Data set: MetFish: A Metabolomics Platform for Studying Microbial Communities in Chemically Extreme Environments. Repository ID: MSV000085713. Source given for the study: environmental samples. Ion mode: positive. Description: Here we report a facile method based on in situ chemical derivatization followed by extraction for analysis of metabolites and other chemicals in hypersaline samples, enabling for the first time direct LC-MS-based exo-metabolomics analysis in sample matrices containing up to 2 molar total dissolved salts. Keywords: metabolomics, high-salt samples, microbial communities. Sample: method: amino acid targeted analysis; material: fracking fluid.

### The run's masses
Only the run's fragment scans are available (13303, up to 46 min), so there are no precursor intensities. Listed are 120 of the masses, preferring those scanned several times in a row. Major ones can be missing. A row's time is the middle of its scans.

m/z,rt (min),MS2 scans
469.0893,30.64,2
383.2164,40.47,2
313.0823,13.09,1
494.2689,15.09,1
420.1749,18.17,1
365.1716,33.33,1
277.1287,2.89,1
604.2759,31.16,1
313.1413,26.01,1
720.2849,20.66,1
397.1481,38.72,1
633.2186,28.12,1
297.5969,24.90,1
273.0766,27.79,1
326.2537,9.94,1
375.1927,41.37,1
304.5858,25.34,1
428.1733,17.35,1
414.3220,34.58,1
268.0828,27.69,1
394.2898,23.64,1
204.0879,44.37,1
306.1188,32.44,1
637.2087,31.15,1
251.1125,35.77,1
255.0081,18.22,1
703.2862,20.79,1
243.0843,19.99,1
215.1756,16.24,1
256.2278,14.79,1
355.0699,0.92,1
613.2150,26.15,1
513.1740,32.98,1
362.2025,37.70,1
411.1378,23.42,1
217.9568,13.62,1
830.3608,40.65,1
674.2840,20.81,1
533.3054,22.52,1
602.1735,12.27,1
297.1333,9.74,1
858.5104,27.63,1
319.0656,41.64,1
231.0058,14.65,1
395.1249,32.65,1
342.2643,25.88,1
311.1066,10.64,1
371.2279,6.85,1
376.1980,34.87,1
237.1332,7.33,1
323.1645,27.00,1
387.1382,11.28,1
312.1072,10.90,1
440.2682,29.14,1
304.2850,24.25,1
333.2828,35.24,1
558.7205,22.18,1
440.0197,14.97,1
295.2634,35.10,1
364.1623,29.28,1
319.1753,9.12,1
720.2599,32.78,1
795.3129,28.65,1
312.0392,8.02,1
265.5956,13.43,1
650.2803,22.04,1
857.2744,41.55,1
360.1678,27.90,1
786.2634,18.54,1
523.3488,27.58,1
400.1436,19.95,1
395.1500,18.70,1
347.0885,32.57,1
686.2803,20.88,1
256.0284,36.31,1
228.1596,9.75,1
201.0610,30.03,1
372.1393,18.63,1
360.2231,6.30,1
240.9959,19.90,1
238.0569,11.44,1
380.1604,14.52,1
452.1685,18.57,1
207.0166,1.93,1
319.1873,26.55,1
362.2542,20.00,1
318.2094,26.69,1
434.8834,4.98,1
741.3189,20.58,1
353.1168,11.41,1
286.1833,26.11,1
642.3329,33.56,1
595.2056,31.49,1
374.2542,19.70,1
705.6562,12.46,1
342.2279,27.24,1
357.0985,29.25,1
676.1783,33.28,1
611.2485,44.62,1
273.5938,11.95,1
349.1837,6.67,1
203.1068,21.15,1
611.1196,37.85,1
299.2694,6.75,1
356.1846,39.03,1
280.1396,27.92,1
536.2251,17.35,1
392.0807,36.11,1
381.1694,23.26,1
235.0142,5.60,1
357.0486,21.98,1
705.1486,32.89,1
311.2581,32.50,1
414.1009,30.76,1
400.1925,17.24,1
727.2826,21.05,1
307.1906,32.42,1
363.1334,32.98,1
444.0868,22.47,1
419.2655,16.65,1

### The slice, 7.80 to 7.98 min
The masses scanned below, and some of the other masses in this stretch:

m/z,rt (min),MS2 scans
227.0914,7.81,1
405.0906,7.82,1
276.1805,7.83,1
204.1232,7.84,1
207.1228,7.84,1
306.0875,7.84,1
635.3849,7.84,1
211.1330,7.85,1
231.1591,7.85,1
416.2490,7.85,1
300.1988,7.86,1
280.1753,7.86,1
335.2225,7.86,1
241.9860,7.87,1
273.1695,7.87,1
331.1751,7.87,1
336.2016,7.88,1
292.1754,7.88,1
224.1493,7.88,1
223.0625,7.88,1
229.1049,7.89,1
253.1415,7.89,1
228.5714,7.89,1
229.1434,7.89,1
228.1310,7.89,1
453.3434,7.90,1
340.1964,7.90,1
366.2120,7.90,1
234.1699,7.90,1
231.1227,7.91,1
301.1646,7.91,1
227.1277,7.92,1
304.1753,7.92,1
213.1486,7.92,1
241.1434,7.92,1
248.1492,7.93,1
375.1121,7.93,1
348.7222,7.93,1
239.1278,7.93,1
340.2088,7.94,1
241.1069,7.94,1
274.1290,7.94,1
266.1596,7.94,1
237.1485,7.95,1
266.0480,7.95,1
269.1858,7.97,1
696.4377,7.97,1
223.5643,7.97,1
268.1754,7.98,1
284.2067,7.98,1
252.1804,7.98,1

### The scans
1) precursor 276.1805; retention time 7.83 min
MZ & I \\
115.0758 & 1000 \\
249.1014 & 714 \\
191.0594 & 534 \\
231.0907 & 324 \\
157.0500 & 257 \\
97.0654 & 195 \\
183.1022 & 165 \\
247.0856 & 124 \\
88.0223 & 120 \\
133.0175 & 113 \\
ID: By mass alone: 115.0758 C6H11O2+, 97.0654 C6H9O+.

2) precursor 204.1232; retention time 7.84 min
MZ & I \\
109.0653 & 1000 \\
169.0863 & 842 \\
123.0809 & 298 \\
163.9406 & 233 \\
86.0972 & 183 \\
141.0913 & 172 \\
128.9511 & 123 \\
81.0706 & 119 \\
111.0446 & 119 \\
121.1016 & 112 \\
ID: Ion C9H18NO4+, likely [M+NH4]+ of C9H14O4; structure open. Estimated probability 0.92.
Peak assignments: 169.0863: C9H13O3+; 141.0913: C8H13O2+; 123.0809: C8H11O+; 111.0446: C6H7O2+; 109.0653: C7H9O+; 81.0706: C6H9+
Candidates for C9H14O4 [M+NH4]+, with the chance of each: 3-(2,2-dimethyl-5-oxooxolan-3-yl)propanoic acid, CC1(C)OC(=O)CC1CCC(=O)O, p=0.06; 3-hydroxy-5,5-dimethyl-3-(2-oxopropyl)oxolan-2-one, CC(=O)CC1(O)CC(C)(C)OC1=O, p=0.04; other, p=0.90

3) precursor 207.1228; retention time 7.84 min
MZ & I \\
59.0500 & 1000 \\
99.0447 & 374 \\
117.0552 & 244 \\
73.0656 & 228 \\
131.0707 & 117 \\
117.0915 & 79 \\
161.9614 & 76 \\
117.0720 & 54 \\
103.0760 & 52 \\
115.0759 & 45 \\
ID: Ion C9H19O5+, likely [M+H]+ of C9H18O5; structure open. Estimated probability 0.84.
Peak assignments: 131.0707: C6H11O3+; 117.0915: C6H13O2+; 117.0552: C5H9O3+; 115.0759: C6H11O2+; 103.0760: C5H11O2+; 99.0447: C5H7O2+; 73.0656: C4H9O+; 59.0500: C3H7O+

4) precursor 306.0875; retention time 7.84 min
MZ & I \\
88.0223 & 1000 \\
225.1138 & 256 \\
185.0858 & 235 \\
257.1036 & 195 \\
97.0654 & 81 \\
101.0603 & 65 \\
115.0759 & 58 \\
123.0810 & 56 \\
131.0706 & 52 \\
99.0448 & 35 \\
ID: By mass alone: 123.0810 C8H11O+, 115.0759 C6H11O2+, 101.0603 C5H9O2+, 97.0654 C6H9O+.

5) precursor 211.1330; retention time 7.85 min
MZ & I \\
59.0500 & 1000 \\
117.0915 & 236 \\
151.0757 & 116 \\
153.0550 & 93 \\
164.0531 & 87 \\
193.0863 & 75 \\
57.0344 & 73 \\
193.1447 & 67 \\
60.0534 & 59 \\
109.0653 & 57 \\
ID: Ion C12H19O3+, likely [M+H]+ of C12H18O3; structure open. Estimated probability 0.91.
Peak assignments: 153.0550: C8H9O3+; 151.0757: C9H11O2+; 117.0915: C6H13O2+; 109.0653: C7H9O+; 59.0500: C3H7O+; 57.0344: C3H5O+

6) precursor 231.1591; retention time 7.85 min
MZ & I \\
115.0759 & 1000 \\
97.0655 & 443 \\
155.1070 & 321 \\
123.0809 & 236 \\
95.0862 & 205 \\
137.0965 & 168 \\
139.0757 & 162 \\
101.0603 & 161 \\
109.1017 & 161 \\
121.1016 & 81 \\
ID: Ion C12H23O4+, likely [M+H]+ of C12H22O4; structure open. Estimated probability 0.90.
Peak assignments: 155.1070: C9H15O2+; 137.0965: C9H13O+; 123.0809: C8H11O+; 121.1016: C9H13+; 115.0759: C6H11O2+; 109.1017: C8H13+; 101.0603: C5H9O2+; 97.0655: C6H9O+; 95.0862: C7H11+

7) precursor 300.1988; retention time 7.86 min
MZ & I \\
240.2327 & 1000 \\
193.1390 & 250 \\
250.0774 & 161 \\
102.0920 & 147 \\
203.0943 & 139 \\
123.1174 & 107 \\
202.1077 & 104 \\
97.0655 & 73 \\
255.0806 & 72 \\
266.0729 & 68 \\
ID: Ranked ion formulas (unconfirmed): C16H30NO2S+ 0.67. Top candidate: [M+H]+ of C16H29NO2S. Under C16H30NO2S+: assigned product ions: 240.2327 C15H30NO+, 123.1174 C9H15+, 102.0920 C5H12NO+, 97.0655 C6H9O+.

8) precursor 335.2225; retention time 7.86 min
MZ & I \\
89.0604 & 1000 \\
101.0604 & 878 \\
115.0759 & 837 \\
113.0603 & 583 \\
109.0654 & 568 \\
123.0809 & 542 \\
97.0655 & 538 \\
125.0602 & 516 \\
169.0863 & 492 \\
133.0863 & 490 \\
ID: Ion C20H31O4+, likely [M+H]+ of C20H30O4; structure open. Estimated probability 0.83.
Peak assignments: 169.0863: C9H13O3+; 125.0602: C7H9O2+; 123.0809: C8H11O+; 115.0759: C6H11O2+; 113.0603: C6H9O2+; 109.0654: C7H9O+; 101.0604: C5H9O2+; 97.0655: C6H9O+

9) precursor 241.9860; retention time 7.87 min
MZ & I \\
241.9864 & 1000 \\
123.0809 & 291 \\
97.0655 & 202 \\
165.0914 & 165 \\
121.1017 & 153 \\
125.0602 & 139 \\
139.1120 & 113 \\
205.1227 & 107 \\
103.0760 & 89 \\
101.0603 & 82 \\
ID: Unknown.

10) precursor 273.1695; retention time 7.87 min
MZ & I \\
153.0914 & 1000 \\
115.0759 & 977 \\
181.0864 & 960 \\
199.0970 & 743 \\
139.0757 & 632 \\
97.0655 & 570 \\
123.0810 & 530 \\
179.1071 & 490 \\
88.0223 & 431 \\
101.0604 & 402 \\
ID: Ion formula probably C14H25O5+. This ion alone may not settle the call. Estimated probability 0.63.
Peak assignments: 199.0970: C10H15O4+; 179.1071: C11H15O2+; 153.0914: C9H13O2+; 139.0757: C8H11O2+; 123.0810: C8H11O+; 115.0759: C6H11O2+; 101.0604: C5H9O2+; 97.0655: C6H9O+

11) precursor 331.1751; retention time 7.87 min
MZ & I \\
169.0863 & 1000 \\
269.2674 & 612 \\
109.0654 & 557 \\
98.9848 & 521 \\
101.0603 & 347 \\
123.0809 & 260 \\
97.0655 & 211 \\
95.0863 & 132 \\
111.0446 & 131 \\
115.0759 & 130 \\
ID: By mass alone: 123.0809 C8H11O+, 115.0759 C6H11O2+, 111.0446 C6H7O2+, 109.0654 C7H9O+, 101.0603 C5H9O2+, 97.0655 C6H9O+, 95.0863 C7H11+.

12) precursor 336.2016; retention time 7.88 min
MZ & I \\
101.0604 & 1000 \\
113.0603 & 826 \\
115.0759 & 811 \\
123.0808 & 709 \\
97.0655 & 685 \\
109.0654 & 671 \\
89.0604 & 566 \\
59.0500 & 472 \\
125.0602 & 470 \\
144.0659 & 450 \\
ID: Ion formula probably C15H30NO7+. Estimated probability 0.79.
Peak assignments: 125.0602: C7H9O2+; 123.0808: C8H11O+; 115.0759: C6H11O2+; 113.0603: C6H9O2+; 109.0654: C7H9O+; 101.0604: C5H9O2+; 97.0655: C6H9O+; 89.0604: C4H9O2+; 59.0500: C3H7O+

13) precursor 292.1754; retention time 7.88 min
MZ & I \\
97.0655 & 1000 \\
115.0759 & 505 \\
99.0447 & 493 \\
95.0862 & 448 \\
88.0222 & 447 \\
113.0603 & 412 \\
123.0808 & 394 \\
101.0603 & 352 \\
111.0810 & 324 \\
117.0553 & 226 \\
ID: Ion formula probably C13H26NO6+. Estimated probability 0.58.
Peak assignments: 123.0808: C8H11O+; 117.0553: C5H9O3+; 115.0759: C6H11O2+; 113.0603: C6H9O2+; 111.0810: C7H11O+; 101.0603: C5H9O2+; 99.0447: C5H7O2+; 97.0655: C6H9O+; 95.0862: C7H11+

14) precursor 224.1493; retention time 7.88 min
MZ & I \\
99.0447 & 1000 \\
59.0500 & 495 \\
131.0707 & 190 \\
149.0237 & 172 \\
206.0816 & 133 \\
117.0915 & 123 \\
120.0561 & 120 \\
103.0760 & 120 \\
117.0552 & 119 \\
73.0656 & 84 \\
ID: Comes out with scan 3, and the two masses fit one molecule, C9H18O5, as [M+H]+ there and [M+NH4]+ here. So this ion is probably C9H22NO5+.
Peak assignments: 131.0707: C6H11O3+; 117.0915: C6H13O2+; 117.0552: C5H9O3+; 103.0760: C5H11O2+; 99.0447: C5H7O2+; 73.0656: C4H9O+; 59.0500: C3H7O+

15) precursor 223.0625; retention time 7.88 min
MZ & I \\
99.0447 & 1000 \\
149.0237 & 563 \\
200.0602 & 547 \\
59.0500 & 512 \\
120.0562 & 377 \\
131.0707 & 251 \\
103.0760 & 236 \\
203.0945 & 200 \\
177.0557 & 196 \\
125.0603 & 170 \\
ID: By mass alone: 131.0707 C6H11O3+, 125.0603 C7H9O2+, 103.0760 C5H11O2+, 99.0447 C5H7O2+, 59.0500 C3H7O+.

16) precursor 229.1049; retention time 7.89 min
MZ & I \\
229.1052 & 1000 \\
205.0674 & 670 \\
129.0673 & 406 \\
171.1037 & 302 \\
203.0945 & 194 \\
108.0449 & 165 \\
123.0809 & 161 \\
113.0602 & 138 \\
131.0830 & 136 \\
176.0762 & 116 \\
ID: Elutes with scan 3, and the two masses fit one molecule, C9H18O5, as [M+H]+ there and [M+Na]+ here. The ion is then C9H18NaO5+.

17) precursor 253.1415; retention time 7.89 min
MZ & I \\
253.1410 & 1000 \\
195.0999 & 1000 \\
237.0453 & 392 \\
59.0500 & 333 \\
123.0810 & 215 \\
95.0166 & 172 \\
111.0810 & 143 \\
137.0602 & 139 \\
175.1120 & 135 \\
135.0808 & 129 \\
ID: Ion C12H22NaO4+, likely [M+Na]+ of C12H22O4; structure open. This ion alone may not settle the call. Estimated probability 0.86.
Peak assignments: 253.1410: precursor; 195.0999: C9H16NaO3+; 175.1120: C12H15O+; 137.0602: C8H9O2+; 135.0808: C9H11O+; 123.0810: C8H11O+; 111.0810: C7H11O+; 59.0500: C3H7O+

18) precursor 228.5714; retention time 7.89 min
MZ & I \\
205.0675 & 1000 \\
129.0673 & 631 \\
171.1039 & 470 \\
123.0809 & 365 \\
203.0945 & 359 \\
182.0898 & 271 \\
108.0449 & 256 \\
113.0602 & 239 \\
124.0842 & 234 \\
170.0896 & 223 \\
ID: No annotation.

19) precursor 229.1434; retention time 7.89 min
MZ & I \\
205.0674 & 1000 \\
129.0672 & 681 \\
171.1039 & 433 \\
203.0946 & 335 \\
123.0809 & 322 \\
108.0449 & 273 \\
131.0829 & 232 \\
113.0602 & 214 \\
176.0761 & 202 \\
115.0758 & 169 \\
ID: Ion formula C12H21O4+; adduct and structure open. A better scan would help confirm this. Much of the strong signal is not assigned to this ion.

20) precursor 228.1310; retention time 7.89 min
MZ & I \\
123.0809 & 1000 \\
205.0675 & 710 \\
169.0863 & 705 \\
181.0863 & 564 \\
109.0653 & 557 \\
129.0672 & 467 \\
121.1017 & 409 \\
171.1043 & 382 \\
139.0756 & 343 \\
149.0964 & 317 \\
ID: Ion formula C12H19O4+; adduct and structure open. The selected precursor is its M+1 isotope peak. Estimated probability 0.90.

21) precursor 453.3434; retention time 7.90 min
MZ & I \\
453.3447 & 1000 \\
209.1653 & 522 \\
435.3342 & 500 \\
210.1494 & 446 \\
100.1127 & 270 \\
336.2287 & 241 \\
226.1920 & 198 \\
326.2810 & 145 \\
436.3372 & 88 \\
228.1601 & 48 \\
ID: Ion formula C24H45N4O4+; adduct and structure open. Estimated probability 1.00.
Peak assignments: 453.3447: precursor; 435.3342: C24H43N4O3+; 336.2287: C18H30N3O3+; 326.2810: C18H36N3O2+; 228.1601: C12H22NO3+; 226.1920: C12H24N3O+; 210.1494: C12H20NO2+; 209.1653: C12H21N2O+; 100.1127: C6H14N+

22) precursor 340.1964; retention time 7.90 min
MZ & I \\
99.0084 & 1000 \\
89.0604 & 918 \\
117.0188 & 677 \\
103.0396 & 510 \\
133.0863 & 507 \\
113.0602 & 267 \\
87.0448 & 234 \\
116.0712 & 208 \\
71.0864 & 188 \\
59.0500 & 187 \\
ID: Ranked ion formulas (unconfirmed): C14H30NO8+ 0.77. Under C14H30NO8+: peaks explained: 133.0863 C6H13O3+, 117.0188 C4H5O4+, 113.0602 C6H9O2+, 103.0396 C4H7O3+, 99.0084 C4H3O3+, 89.0604 C4H9O2+, 87.0448 C4H7O2+, 71.0864 C5H11+, 59.0500 C3H7O+.

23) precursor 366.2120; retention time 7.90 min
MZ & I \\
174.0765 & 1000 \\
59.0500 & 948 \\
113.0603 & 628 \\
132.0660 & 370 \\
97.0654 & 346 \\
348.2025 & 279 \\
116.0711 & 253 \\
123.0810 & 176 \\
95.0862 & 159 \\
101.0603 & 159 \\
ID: Ion formula probably C16H32NO8+. Estimated probability 0.57.
Peak assignments: 348.2025: C16H30NO7+; 132.0660: C5H10NO3+; 123.0810: C8H11O+; 116.0711: C5H10NO2+; 113.0603: C6H9O2+; 101.0603: C5H9O2+; 97.0654: C6H9O+; 95.0862: C7H11+; 59.0500: C3H7O+

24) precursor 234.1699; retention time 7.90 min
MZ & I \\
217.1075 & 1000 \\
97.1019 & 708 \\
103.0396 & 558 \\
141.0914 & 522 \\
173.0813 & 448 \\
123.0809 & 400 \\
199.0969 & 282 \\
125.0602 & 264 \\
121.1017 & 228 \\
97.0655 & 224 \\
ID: Ion formula probably C11H24NO4+. The call may need more than this one scan. Estimated probability 0.76.
Peak assignments: 141.0914: C8H13O2+; 125.0602: C7H9O2+; 123.0809: C8H11O+; 121.1017: C9H13+; 103.0396: C4H7O3+; 97.1019: C7H13+; 97.0655: C6H9O+

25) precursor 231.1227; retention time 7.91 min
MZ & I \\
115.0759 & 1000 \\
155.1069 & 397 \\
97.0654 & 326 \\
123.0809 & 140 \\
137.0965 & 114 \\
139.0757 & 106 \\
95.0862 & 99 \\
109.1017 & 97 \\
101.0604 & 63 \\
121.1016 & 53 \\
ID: Ion C11H19O5+, likely [M+H]+ of C11H18O5; structure open. Estimated probability 0.78.
Peak assignments: 155.1069: C9H15O2+; 139.0757: C8H11O2+; 137.0965: C9H13O+; 123.0809: C8H11O+; 121.1016: C9H13+; 115.0759: C6H11O2+; 109.1017: C8H13+; 101.0604: C5H9O2+; 97.0654: C6H9O+; 95.0862: C7H11+

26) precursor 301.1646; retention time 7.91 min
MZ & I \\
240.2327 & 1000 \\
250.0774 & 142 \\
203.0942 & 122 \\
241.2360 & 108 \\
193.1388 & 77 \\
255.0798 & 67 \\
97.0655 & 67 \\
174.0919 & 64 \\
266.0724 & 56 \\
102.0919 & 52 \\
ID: Ion formula probably C15H25O6+. The call may need more than this one scan. Much of the strong signal is not assigned to this ion.

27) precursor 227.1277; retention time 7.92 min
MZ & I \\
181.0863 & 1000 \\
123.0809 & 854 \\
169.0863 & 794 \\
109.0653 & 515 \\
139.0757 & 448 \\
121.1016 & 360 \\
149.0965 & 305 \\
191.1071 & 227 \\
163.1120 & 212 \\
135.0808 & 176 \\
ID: Ion formula C12H19O4+; adduct and structure open. Estimated probability 1.00.
Peak assignments: 191.1071: C12H15O2+; 181.0863: C10H13O3+; 169.0863: C9H13O3+; 163.1120: C11H15O+; 149.0965: C10H13O+; 139.0757: C8H11O2+; 135.0808: C9H11O+; 123.0809: C8H11O+; 121.1016: C9H13+; 109.0653: C7H9O+

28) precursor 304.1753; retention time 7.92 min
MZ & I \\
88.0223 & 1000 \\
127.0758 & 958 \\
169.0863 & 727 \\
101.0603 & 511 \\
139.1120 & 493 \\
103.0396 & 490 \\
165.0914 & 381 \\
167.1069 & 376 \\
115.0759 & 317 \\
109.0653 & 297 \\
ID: Ion C14H26NO6+, likely [M+NH4]+ of C14H22O6; structure open. Estimated probability 0.94.
Peak assignments: 169.0863: C9H13O3+; 167.1069: C10H15O2+; 165.0914: C10H13O2+; 139.1120: C9H15O+; 127.0758: C7H11O2+; 115.0759: C6H11O2+; 109.0653: C7H9O+; 103.0396: C4H7O3+; 101.0603: C5H9O2+

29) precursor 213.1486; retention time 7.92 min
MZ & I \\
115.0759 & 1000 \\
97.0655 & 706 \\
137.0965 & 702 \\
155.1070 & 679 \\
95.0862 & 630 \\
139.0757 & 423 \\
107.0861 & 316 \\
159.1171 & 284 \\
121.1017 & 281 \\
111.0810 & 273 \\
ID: Ion formula C12H21O3+; adduct and structure open. Estimated probability 1.00.
Peak assignments: 159.1171: C12H15+; 155.1070: C9H15O2+; 139.0757: C8H11O2+; 137.0965: C9H13O+; 121.1017: C9H13+; 115.0759: C6H11O2+; 111.0810: C7H11O+; 107.0861: C8H11+; 97.0655: C6H9O+; 95.0862: C7H11+

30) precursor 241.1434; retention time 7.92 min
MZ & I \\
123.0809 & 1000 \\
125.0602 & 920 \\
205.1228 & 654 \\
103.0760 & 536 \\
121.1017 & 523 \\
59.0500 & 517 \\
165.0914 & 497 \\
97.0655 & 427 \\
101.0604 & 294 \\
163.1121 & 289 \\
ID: Ion C13H21O4+, likely [M+H]+ of C13H20O4; structure open. Estimated probability 0.92.
Peak assignments: 205.1228: C13H17O2+; 165.0914: C10H13O2+; 163.1121: C11H15O+; 125.0602: C7H9O2+; 123.0809: C8H11O+; 121.1017: C9H13+; 103.0760: C5H11O2+; 101.0604: C5H9O2+; 97.0655: C6H9O+; 59.0500: C3H7O+

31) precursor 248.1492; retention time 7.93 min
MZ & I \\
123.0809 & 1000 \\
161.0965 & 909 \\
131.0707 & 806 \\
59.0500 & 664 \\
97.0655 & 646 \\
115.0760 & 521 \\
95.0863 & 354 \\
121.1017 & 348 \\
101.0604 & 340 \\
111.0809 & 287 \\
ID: Ion C11H22NO5+, likely [M+NH4]+ of C11H18O5; structure open. Estimated probability 0.87.
Peak assignments: 131.0707: C6H11O3+; 123.0809: C8H11O+; 121.1017: C9H13+; 115.0760: C6H11O2+; 111.0809: C7H11O+; 101.0604: C5H9O2+; 97.0655: C6H9O+; 95.0863: C7H11+; 59.0500: C3H7O+

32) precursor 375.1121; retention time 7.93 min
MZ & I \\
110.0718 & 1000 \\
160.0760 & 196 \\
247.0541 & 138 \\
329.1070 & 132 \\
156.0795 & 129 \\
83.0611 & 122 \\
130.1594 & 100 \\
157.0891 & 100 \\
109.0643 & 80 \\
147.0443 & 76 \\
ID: Ion C17H19N4O4S+, likely [M+H]+ of C17H18N4O4S; structure open. Estimated probability 0.79. Class: Naphthalenes.
Peak assignments: 329.1070: C16H17N4O2S+; 247.0541: C12H11N2O2S+; 160.0760: C10H10NO+; 157.0891: C11H11N+•; 147.0443: C9H7O2+; 110.0718: C5H8N3+; 83.0611: C4H7N2+
Candidates for C17H18N4O4S [M+H]+, with the chance of each: CNc1cccc2c(S(=O)(=O)NC(Cc3cnc[nH]3)C(=O)O)cccc12 (in silico), p=0.11; NC(Cc1csc2ccc(O)cc12)C(=O)NC(Cc1cnc[nH]1)C(=O)O (in silico), p=0.05; other, p=0.84

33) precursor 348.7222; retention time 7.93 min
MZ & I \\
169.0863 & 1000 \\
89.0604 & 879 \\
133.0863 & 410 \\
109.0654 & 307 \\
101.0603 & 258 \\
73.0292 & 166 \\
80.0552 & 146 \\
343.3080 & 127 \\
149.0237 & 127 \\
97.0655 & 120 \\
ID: By mass alone: 109.0654 C7H9O+, 101.0603 C5H9O2+, 97.0655 C6H9O+, 89.0604 C4H9O2+, 73.0292 C3H5O2+. Often a marker: 89.0604 (polyethylene glycol unit); isomers are possible.

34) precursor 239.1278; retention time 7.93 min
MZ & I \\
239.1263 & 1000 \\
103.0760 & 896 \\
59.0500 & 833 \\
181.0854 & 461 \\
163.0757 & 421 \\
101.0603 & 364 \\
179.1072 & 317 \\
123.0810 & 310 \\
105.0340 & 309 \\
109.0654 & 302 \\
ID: Mass differences fit C2H4O2 to 179.1072. By mass alone: 123.0810 C8H11O+, 109.0654 C7H9O+, 103.0760 C5H11O2+, 101.0603 C5H9O2+, 59.0500 C3H7O+.

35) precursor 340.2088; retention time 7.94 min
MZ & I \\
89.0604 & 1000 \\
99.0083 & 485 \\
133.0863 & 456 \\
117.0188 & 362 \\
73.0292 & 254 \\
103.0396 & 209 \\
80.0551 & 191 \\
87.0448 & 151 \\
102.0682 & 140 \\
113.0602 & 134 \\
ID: By mass alone: 113.0602 C6H9O2+, 103.0396 C4H7O3+, 99.0083 C4H3O3+, 89.0604 C4H9O2+, 87.0448 C4H7O2+, 73.0292 C3H5O2+. Often a marker: 89.0604 (polyethylene glycol unit); isomers are possible.

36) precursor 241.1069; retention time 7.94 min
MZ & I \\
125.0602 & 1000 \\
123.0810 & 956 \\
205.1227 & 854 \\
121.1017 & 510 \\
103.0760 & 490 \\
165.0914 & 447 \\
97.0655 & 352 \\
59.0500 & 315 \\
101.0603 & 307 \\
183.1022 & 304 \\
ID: By mass alone: 125.0602 C7H9O2+, 123.0810 C8H11O+, 121.1017 C9H13+, 103.0760 C5H11O2+, 101.0603 C5H9O2+, 97.0655 C6H9O+, 59.0500 C3H7O+.

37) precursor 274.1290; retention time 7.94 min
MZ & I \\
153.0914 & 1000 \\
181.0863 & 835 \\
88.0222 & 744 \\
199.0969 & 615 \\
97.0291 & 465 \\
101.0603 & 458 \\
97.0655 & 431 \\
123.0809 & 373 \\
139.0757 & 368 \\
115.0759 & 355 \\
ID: Ion formula probably C12H20NO6+. Estimated probability 0.81.
Peak assignments: 199.0969: C10H15O4+; 181.0863: C10H13O3+; 153.0914: C9H13O2+; 139.0757: C8H11O2+; 123.0809: C8H11O+; 115.0759: C6H11O2+; 101.0603: C5H9O2+; 97.0655: C6H9O+; 97.0291: C5H5O2+
Candidates, with the chance of each: COC(=O)OCC12CCC(O1)C1(C)C(=O)OCC21 as [M+NH4]+, p=0.18; dimethyl 2-(1-nitrocyclohexyl)butanedioate, COC(=O)CC(C(=O)OC)C1([N+](=O)[O-])CCCCC1 as [M+H]+, p=0.05; other, p=0.77

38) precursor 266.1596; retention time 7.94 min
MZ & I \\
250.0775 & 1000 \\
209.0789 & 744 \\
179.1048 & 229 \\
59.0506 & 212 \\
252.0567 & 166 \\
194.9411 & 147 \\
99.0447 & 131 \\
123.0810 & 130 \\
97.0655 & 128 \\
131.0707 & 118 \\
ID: By mass alone: 131.0707 C6H11O3+, 123.0810 C8H11O+, 97.0655 C6H9O+.

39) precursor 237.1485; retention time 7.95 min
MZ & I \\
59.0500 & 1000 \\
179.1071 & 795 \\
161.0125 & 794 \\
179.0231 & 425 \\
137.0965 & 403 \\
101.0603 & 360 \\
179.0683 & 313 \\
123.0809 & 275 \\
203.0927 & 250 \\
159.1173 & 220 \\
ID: Ion C14H21O3+, likely [M+H]+ of C14H20O3; structure open. Estimated probability 0.93.
Peak assignments: 179.1071: C11H15O2+; 159.1173: C12H15+; 137.0965: C9H13O+; 123.0809: C8H11O+; 101.0603: C5H9O2+; 59.0500: C3H7O+

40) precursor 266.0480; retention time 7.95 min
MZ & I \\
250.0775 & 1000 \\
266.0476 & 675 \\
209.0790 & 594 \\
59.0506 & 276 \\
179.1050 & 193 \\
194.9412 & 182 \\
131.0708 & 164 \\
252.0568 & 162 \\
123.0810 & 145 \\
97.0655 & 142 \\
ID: By mass alone: 123.0810 C8H11O+, 97.0655 C6H9O+.

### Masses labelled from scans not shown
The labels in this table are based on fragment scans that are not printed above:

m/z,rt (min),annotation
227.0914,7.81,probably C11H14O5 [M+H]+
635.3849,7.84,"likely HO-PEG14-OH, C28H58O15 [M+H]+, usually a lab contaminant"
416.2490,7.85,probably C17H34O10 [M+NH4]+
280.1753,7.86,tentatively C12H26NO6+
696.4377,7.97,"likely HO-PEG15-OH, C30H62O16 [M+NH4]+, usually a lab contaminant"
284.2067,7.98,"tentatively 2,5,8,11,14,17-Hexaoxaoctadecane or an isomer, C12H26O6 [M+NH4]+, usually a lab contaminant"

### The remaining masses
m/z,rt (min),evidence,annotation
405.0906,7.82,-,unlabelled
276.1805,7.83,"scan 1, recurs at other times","unlabelled (perhaps background, or a peak's tail)"
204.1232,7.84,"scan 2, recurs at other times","probably C9H14O4 [M+NH4]+ (perhaps background, or a peak's tail)"
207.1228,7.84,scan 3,probably C9H18O5 [M+H]+
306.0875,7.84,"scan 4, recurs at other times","unlabelled (perhaps background, or a peak's tail)"
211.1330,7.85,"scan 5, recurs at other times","probably C12H18O3 [M+H]+ (perhaps background, or a peak's tail)"
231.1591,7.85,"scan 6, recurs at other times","probably C12H22O4 [M+H]+ (perhaps background, or a peak's tail)"
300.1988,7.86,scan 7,unlabelled
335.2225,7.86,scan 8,probably C20H30O4 [M+H]+
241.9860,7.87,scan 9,unlabelled
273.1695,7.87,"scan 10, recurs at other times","tentatively C14H25O5+ (perhaps background, or a peak's tail)"
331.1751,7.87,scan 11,unlabelled
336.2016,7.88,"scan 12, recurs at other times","tentatively C15H30NO7+ (perhaps background, or a peak's tail)"
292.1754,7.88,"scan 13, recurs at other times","tentatively C13H26NO6+ (perhaps background, or a peak's tail)"
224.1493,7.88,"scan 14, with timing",probably [M+NH4]+ of the molecule that gives 207.1228 (C9H18O5)
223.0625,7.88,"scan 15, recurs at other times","unlabelled (perhaps background, or a peak's tail)"
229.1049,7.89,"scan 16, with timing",probably [M+Na]+ of the molecule that gives 207.1228 (C9H18O5)
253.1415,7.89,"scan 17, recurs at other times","probably C12H22O4 [M+Na]+ (perhaps background, or a peak's tail)"
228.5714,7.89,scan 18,unlabelled
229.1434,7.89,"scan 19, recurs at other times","probably C12H21O4+ (the spectrum may be mixed) (perhaps background, or a peak's tail)"
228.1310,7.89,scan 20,perhaps an isotope peak of C12H19O4+
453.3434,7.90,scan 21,C24H45N4O4+
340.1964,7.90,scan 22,unlabelled
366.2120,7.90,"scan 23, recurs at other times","tentatively C16H32NO8+ (perhaps background, or a peak's tail)"
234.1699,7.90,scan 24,tentatively C11H24NO4+
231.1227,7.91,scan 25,probably C11H18O5 [M+H]+
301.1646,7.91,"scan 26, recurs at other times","tentatively C15H25O6+ (the spectrum may be mixed) (perhaps background, or a peak's tail)"
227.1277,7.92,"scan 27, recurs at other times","C12H19O4+ (perhaps background, or a peak's tail)"
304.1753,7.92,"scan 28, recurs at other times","probably C14H22O6 [M+NH4]+ (perhaps background, or a peak's tail)"
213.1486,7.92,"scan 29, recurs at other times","C12H21O3+ (perhaps background, or a peak's tail)"
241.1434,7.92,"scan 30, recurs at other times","probably C13H20O4 [M+H]+ (perhaps background, or a peak's tail)"
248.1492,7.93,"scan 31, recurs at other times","probably C11H18O5 [M+NH4]+ (perhaps background, or a peak's tail)"
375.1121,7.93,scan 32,probably C17H18N4O4S [M+H]+
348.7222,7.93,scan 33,unlabelled
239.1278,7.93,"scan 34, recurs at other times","unlabelled (perhaps background, or a peak's tail)"
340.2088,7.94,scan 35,unlabelled
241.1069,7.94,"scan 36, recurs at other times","unlabelled (perhaps background, or a peak's tail)"
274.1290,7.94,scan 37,tentatively C12H20NO6+
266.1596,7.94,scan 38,unlabelled
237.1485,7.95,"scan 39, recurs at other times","probably C14H20O3 [M+H]+ (perhaps background, or a peak's tail)"
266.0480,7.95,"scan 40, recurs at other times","unlabelled (perhaps background, or a peak's tail)"
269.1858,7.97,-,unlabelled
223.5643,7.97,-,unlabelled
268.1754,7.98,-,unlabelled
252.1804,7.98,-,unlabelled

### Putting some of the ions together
- At 7.84 min, 3 masses probably come from one molecule, C9H18O5: 207.1228 [M+H]+, 229.1049 [M+Na]+ and 224.1493 [M+NH4]+.